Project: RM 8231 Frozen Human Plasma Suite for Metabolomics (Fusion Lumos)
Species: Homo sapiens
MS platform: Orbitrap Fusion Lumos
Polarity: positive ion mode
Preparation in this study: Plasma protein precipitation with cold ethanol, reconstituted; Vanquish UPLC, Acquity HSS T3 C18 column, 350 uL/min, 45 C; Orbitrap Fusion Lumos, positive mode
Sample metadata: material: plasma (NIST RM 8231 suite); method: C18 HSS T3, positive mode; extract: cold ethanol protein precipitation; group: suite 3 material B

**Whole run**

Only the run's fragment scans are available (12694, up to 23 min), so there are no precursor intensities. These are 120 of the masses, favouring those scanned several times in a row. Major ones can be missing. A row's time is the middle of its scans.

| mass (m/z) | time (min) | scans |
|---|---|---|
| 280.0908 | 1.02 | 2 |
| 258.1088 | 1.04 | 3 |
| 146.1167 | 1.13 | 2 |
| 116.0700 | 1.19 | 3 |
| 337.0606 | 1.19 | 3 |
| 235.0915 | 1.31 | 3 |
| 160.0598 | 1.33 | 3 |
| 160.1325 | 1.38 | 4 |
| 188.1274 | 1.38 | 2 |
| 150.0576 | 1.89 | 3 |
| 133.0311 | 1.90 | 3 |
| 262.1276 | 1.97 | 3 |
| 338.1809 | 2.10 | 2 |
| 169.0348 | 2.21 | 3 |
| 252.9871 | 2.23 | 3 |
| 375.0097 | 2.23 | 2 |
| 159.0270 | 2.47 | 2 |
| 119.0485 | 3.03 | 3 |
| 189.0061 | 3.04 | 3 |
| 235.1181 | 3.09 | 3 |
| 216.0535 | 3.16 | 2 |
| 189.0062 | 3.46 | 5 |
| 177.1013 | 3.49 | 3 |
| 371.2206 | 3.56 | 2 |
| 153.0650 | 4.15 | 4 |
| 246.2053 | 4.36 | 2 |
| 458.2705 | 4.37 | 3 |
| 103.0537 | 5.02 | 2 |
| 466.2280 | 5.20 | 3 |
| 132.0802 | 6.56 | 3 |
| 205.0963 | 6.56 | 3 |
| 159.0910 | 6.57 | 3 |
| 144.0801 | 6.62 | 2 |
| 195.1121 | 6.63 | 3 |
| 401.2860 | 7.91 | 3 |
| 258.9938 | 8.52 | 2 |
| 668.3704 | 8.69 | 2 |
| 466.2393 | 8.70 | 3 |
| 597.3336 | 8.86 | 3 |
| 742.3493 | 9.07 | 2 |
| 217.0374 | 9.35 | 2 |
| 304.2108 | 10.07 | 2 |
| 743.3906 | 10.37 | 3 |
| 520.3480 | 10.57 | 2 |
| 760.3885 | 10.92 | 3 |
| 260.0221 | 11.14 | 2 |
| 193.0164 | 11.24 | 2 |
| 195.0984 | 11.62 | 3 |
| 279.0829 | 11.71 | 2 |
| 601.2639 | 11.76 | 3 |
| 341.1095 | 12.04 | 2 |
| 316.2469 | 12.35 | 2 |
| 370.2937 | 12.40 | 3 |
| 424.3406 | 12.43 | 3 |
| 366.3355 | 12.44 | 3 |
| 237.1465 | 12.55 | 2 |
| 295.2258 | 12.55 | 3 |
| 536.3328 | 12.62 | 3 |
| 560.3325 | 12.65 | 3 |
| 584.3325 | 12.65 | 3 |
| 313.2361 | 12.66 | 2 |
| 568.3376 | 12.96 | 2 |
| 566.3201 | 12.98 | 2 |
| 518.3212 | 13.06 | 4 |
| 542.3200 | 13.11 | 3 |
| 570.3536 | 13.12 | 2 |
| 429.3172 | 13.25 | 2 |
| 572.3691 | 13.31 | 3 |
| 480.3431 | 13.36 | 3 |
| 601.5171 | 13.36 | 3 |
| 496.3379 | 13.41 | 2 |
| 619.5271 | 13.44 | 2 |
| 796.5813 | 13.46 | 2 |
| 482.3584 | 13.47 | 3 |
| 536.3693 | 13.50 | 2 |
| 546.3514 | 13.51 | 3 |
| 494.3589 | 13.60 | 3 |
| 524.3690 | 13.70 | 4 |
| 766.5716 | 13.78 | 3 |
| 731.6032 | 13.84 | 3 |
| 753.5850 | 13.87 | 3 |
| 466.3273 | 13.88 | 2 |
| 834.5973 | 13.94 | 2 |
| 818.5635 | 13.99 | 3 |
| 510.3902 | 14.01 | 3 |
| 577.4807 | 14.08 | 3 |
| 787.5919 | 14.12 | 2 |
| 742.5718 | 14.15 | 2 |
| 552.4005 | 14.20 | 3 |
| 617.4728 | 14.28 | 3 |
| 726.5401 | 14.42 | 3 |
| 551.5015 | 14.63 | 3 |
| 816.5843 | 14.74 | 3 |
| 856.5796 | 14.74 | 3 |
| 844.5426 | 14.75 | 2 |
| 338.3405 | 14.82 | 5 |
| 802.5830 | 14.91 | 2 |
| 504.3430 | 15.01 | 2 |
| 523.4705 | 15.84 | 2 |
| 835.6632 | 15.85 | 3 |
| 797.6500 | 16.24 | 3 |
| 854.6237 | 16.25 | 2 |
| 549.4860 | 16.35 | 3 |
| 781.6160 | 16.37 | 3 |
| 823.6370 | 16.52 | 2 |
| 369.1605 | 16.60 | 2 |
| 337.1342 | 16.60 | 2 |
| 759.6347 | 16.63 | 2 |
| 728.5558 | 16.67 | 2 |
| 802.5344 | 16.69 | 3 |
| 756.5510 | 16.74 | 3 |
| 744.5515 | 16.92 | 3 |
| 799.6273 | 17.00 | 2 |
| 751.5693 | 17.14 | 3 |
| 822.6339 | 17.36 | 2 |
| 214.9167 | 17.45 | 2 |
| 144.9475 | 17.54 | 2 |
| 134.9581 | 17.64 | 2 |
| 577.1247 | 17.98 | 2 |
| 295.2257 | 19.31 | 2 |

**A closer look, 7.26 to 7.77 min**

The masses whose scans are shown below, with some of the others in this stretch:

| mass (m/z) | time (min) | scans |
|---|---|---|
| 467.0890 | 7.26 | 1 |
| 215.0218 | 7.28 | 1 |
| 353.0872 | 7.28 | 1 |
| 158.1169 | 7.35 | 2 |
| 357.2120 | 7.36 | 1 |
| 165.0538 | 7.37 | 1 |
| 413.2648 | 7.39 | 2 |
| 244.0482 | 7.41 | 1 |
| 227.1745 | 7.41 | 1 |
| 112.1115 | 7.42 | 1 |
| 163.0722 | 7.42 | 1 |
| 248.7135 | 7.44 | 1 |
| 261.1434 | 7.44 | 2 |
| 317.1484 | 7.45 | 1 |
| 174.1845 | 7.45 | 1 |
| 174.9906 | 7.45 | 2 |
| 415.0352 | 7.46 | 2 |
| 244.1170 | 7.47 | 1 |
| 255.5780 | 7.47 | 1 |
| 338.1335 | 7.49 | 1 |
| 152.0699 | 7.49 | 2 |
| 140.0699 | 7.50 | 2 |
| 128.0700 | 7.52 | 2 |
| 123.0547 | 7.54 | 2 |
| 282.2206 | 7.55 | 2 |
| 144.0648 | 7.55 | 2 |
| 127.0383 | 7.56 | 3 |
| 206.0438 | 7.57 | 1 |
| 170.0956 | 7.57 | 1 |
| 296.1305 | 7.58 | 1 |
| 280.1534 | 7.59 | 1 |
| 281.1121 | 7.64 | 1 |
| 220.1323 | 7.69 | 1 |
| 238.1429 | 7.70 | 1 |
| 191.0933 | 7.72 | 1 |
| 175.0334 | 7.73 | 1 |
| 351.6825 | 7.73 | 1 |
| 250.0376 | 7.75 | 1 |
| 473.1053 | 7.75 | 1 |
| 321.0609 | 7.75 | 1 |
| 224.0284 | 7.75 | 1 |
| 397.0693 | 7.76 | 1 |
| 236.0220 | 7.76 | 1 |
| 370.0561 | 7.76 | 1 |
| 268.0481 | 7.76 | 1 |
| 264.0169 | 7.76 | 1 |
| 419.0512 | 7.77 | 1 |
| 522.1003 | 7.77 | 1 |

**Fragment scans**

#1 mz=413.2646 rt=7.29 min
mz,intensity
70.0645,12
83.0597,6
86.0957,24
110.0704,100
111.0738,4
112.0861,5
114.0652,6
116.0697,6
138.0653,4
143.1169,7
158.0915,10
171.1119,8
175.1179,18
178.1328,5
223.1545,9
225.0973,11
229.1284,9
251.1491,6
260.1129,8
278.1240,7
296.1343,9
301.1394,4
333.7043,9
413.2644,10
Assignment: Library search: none. Formula: undetermined. Low-mass fragments fit 171.1119 C8H15N2O2+, 158.0915 C6H12N3O2+, 143.1169 C7H15N2O+, 116.0697 C5H10NO2+, 114.0652 C4H8N3O+, 112.0861 C5H10N3+, 110.0704 C5H8N3+, 86.0957 C5H12N+, 83.0597 C4H7N2+, 70.0645 C4H8N+.

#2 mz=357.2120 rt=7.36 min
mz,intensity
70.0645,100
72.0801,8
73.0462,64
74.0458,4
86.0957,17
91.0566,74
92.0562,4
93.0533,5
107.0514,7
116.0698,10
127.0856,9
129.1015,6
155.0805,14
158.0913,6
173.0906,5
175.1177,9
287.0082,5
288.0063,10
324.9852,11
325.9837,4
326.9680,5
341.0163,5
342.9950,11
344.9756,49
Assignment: Tentative composition C16H29N4O5+. Much of the strong signal is not assigned to this ion.

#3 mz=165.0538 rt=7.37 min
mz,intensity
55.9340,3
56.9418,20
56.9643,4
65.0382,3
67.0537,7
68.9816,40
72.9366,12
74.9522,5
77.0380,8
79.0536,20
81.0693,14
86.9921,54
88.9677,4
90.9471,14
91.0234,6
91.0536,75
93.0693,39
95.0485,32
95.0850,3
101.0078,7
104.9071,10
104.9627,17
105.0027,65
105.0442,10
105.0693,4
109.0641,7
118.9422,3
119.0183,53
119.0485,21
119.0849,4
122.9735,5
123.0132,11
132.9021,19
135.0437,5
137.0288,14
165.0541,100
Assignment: Tentative composition C9H9O3+. Much of the strong signal is not assigned to this ion.

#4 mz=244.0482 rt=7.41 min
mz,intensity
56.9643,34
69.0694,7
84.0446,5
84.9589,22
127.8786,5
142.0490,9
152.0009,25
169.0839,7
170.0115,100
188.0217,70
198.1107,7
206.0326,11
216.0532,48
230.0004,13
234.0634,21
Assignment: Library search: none. Formula: undetermined. Precursor loses CO to 216.0532. Low-mass fragments fit 142.0490 C6H8NO3+, 69.0694 C5H9+.

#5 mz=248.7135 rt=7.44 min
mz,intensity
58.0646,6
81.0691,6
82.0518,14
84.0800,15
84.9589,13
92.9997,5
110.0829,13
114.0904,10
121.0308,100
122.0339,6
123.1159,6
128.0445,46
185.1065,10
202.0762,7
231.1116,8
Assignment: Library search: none. Formula: undetermined.

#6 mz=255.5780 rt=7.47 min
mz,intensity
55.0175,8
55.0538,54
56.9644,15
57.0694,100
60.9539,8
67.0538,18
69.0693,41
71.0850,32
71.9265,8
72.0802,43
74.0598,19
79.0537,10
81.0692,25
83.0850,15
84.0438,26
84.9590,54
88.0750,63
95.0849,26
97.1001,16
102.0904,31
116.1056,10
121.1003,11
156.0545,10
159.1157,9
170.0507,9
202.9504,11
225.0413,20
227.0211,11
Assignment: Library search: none. Formula: undetermined. Low-mass fragments fit 55.0538 C4H7+, 55.0175 C3H3O+.

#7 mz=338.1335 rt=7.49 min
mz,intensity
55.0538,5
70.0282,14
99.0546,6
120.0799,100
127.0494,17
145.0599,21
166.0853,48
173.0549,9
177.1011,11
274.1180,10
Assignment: Tentatively Asp-Gly-Phe, NC(CC(=O)O)C(=O)NCC(=O)NC(Cc1ccccc1)C(=O)O or a related isomer (C15H19N3O6, [M+H]+). Confidence 0.64.
Peak assignments: 55.0538 C4H7+; 70.0282 C3H4NO+; 99.0546 C4H7N2O+; 120.0799 C8H10N+; 127.0494 C5H7N2O2+; 145.0599 C5H9N2O3+; 166.0853 C9H12NO2+; 173.0549 C6H9N2O4+; 177.1011 C10H13N2O+

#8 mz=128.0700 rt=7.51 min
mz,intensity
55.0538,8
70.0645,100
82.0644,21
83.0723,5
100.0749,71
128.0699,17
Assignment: Composition C6H10NO2+; not identified further. Confidence 0.99.
Peak assignments: 55.0538 C4H7+ loss of C2H3NO2; 70.0645 C4H8N+ loss of C2H2O2; 82.0644 C5H8N+ loss of CH2O2; 100.0749 C5H10NO+ loss of CO; 128.0699 precursor

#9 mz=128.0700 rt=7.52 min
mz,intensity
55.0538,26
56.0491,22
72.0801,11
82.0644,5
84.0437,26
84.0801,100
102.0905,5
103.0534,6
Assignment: Composition C6H10NO2+; not identified further. Confidence 0.99.
Peak assignments: 55.0538 C4H7+ loss of C2H3NO2; 56.0491 C3H6N+ loss of C3H4O2; 72.0801 C4H10N+ loss of C2O2; 82.0644 C5H8N+ loss of CH2O2; 84.0437 C4H6NO+ loss of C2H4O; 84.0801 C5H10N+ loss of CO2

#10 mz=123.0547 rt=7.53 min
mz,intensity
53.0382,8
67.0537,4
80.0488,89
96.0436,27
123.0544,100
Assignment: [M+H]+ of Nicotinamide (C6H6N2O); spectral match. O=C(N)c1cccnc1 The isomer Isonicotinamide (NC(=O)c1ccncc1) fits about as well.
Peak assignments: 53.0382 C4H5+ loss of C2H2N2O; 80.0488 C5H6N+ loss of HNCO; 96.0436 C5H6NO+ loss of HCN; 123.0544 precursor

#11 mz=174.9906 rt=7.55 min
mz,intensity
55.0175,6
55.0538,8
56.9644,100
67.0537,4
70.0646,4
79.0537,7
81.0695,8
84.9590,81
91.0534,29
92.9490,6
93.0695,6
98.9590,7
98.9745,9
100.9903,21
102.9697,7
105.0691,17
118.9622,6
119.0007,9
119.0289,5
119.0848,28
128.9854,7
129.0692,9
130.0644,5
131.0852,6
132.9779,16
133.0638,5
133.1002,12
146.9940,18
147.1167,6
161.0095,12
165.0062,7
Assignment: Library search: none. Formula: undetermined. Precursor loses C2H2O3 to 100.9903. Low-mass fragments fit 55.0175 C3H3O+.

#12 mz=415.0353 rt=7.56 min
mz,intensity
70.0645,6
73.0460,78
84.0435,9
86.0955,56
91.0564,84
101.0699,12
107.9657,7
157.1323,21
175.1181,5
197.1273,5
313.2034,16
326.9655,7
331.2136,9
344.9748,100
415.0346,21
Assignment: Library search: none. Formula: undetermined. Low-mass fragments fit 157.1323 C8H17N2O+, 101.0699 C4H9N2O+, 86.0955 C5H12N+, 84.0435 C4H6NO+, 70.0645 C4H8N+.

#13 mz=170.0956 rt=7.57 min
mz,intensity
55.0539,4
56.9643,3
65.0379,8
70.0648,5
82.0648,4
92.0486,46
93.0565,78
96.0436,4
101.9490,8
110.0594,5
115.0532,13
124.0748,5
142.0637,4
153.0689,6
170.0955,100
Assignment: Composition C12H12N+; not identified further. Confidence 1.00.
Peak assignments: 55.0539 C4H7+; 65.0379 C5H5+; 70.0648 C4H8N+; 82.0648 C5H8N+ loss of C7H4; 92.0486 C6H6N+ loss of C6H6; 93.0565 C6H7N+•; 115.0532 C9H7+ loss of C3H5N; 142.0637 C10H8N+ loss of C2H4; 153.0689 C12H9+ loss of NH3; 170.0955 precursor

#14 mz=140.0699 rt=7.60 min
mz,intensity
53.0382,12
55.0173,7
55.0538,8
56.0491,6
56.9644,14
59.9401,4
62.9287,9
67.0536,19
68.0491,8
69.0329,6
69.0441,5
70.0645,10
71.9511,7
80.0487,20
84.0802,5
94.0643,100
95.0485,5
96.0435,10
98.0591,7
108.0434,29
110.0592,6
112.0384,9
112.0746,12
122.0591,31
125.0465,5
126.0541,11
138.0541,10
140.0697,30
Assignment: Composition C7H10NO2+; not identified further. Confidence 1.00.
Peak assignments: 53.0382 C4H5+ loss of C3H5NO2; 55.0173 C3H3O+ loss of C4H7NO; 55.0538 C4H7+ loss of C3H3NO2; 56.0491 C3H6N+ loss of C4H4O2; 67.0536 C5H7+ loss of C2H3NO2; 68.0491 C4H6N+ loss of C3H4O2; 69.0329 C4H5O+ loss of C3H5NO; 70.0645 C4H8N+ loss of C3H2O2; 80.0487 C5H6N+ loss of C2H4O2; 84.0802 C5H10N+ loss of C2O2; 94.0643 C6H8N+ loss of CH2O2; 95.0485 C6H7O+ loss of CH3NO; 96.0435 C5H6NO+ loss of C2H4O; 98.0591 C5H8NO+ loss of C2H2O; 108.0434 C6H6NO+ loss of CH4O; 110.0592 C6H8NO+ loss of CH2O; 112.0384 C5H6NO2+ loss of C2H4; 112.0746 C6H10NO+ loss of CO; 122.0591 C7H8NO+ loss of H2O; 126.0541 C6H8NO2+ loss of CH2; 140.0697 precursor

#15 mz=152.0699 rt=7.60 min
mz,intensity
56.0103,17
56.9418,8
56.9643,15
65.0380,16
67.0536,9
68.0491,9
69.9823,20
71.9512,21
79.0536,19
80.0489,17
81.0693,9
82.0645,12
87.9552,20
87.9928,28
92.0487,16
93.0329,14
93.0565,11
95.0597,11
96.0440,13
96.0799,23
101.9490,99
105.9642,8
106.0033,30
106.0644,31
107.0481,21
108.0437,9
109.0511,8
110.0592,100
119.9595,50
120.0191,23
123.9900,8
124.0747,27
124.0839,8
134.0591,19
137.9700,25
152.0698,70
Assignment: Composition C8H10NO2+; not identified further. Confidence 0.97.
Peak assignments: 65.0380 C5H5+ loss of C3H5NO2; 67.0536 C5H7+ loss of C3H3NO2; 68.0491 C4H6N+ loss of C4H4O2; 79.0536 C6H7+ loss of C2H3NO2; 80.0489 C5H6N+ loss of C3H4O2; 81.0693 C6H9+ loss of C2HNO2; 82.0645 C5H8N+ loss of C3H2O2; 92.0487 C6H6N+ loss of C2H4O2; 93.0329 C6H5O+ loss of C2H5NO; 93.0565 C6H7N+•; 96.0440 C5H6NO+ loss of C3H4O; 96.0799 C6H10N+ loss of C2O2; 106.0644 C7H8N+ loss of CH2O2; 107.0481 C7H7O+ loss of CH3NO; 108.0437 C6H6NO+ loss of C2H4O; 110.0592 C6H8NO+ loss of C2H2O; 120.0191 C7H4O2+•; 124.0747 C7H10NO+ loss of CO; 134.0591 C8H8NO+ loss of H2O; 152.0698 precursor

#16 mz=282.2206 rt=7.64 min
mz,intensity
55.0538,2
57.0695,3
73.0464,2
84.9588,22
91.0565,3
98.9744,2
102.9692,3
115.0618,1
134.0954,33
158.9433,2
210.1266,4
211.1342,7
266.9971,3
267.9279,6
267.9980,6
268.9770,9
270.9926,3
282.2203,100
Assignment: Composition C20H28N+; not identified further. Confidence 0.98.
Possible structures for C20H27N [M+H]+ (probability): N-phenyl-4-(2,4,4-trimethylpentan-2-yl)aniline, CC(C)(C)CC(C)(C)c1ccc(Nc2ccccc2)cc1 (15%); DBDPA, CC(C)(C)c1ccc(Nc2ccc(C(C)(C)C)cc2)cc1 (4%); other (81%)
Peak assignments: 55.0538 C4H7+; 57.0695 C4H9+; 134.0954 C9H12N+; 210.1266 C15H16N+ loss of C5H12; 211.1342 C15H17N+•; 282.2203 precursor

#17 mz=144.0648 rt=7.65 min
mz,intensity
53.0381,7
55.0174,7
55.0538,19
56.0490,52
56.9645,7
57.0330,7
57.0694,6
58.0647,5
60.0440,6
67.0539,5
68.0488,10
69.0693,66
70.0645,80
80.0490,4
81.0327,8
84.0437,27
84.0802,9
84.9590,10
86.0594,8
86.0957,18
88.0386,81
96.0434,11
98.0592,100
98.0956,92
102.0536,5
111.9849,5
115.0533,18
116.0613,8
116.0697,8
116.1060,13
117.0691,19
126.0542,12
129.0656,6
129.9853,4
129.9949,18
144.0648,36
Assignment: Composition C6H10NO3+; not identified further. Confidence 0.98.
Peak assignments: 53.0381 C4H5+ loss of C2H5NO3; 55.0174 C3H3O+ loss of C3H7NO2; 55.0538 C4H7+ loss of C2H3NO3; 56.0490 C3H6N+ loss of C3H4O3; 57.0330 C3H5O+ loss of C3H5NO2; 57.0694 C4H9+ loss of C2HNO3; 58.0647 C3H8N+ loss of C3H2O3; 60.0440 C2H6NO+ loss of C4H4O2; 67.0539 C5H7+ loss of CH3NO3; 68.0488 C4H6N+ loss of C2H4O3; 69.0693 C5H9+ loss of CHNO3; 70.0645 C4H8N+ loss of C2H2O3; 80.0490 C5H6N+ loss of CH2O2 + H2O; 81.0327 C5H5O+ loss of CH5NO2; 84.0437 C4H6NO+ loss of C2H4O2; 86.0594 C4H8NO+ loss of C2H2O2; 88.0386 C3H6NO2+ loss of C3H4O; 96.0434 C5H6NO+ loss of CH4O2; 98.0592 C5H8NO+ loss of CH2O2; 102.0536 C4H8NO2+ loss of C2H2O; 116.0697 C5H10NO2+ loss of CO; 126.0542 C6H8NO2+ loss of H2O; 144.0648 precursor

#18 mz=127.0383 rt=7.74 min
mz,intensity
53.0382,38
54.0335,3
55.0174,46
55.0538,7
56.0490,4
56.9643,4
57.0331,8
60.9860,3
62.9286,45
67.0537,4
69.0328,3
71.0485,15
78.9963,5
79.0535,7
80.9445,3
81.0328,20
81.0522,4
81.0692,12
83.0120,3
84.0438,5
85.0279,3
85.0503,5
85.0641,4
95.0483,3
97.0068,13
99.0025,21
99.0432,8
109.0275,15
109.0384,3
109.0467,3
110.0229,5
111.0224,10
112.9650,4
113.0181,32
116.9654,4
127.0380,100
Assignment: Composition C6H7O3+; not identified further. This scan alone may not settle the call.

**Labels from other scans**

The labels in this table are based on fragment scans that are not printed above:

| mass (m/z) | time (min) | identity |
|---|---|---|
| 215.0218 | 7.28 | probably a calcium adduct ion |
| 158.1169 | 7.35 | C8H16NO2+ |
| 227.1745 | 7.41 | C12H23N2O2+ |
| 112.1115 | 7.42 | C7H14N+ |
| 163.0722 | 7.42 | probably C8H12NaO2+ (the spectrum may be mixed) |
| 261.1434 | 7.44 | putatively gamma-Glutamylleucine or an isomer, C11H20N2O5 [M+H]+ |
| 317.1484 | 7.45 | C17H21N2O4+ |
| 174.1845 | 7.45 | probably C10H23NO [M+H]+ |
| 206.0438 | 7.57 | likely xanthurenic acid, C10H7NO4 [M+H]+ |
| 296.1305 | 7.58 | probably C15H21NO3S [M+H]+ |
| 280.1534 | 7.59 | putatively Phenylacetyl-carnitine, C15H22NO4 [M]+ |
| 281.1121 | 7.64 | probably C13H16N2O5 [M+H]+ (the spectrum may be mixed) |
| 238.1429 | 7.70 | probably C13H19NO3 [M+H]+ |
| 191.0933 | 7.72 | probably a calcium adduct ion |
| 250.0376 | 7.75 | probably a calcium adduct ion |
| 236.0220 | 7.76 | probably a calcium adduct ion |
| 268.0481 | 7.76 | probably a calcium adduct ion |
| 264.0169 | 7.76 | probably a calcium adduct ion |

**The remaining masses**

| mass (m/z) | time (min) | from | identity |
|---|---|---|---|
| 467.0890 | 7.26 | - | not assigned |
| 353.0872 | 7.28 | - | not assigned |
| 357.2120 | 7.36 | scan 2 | tentatively C16H29N4O5+ (the spectrum may be mixed) |
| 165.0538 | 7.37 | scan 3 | tentatively C9H9O3+ (the spectrum may be mixed) |
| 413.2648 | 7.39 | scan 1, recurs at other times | not assigned (perhaps background, or a peak's tail) |
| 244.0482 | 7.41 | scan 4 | not assigned |
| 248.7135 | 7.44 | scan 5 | not assigned |
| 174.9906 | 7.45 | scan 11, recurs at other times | not assigned (perhaps background, or a peak's tail) |
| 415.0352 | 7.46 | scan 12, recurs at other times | not assigned (perhaps background, or a peak's tail) |
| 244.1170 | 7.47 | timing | probably [M+H-NH3]+ of the molecule that gives 261.1434 (putatively gamma-Glutamylleucine or an isomer) |
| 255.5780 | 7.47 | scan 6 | not assigned |
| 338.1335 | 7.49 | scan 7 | tentatively Asp-Gly-Phe or an isomer, C15H19N3O6 [M+H]+ |
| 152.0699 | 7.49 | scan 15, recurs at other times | C8H10NO2+ (perhaps background, or a peak's tail) |
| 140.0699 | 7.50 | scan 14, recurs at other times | C7H10NO2+ (perhaps background, or a peak's tail) |
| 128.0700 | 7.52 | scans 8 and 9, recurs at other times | C6H10NO2+ (perhaps background, or a peak's tail) |
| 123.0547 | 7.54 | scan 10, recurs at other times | putatively Nicotinamide or an isomer, C6H6N2O [M+H]+ (perhaps background, or a peak's tail) |
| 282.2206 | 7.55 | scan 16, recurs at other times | C20H28N+ (perhaps background, or a peak's tail) |
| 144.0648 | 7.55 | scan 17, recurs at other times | C6H10NO3+ (perhaps background, or a peak's tail) |
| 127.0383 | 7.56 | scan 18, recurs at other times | probably C6H7O3+ (perhaps background, or a peak's tail) |
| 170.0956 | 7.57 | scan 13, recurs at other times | C12H12N+ (perhaps background, or a peak's tail) |
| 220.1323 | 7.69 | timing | probably [M+H-H2O]+ of the molecule that gives 238.1429 (C13H19NO3) |
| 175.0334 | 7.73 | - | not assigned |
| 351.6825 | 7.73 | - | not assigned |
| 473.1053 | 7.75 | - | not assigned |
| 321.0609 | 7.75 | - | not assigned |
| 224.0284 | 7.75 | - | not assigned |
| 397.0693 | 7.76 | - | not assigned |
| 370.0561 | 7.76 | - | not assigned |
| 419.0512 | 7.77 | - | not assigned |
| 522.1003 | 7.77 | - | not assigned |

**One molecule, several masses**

- At 7.44 min, 2 masses probably come from one molecule, putatively gamma-Glutamylleucine or an isomer (C11H20N2O5): 261.1434 [M+H]+ and 244.1170 [M+H-NH3]+.
- At 7.70 min, 2 masses probably come from one molecule, C13H19NO3: 238.1429 [M+H]+ and 220.1323 [M+H-H2O]+.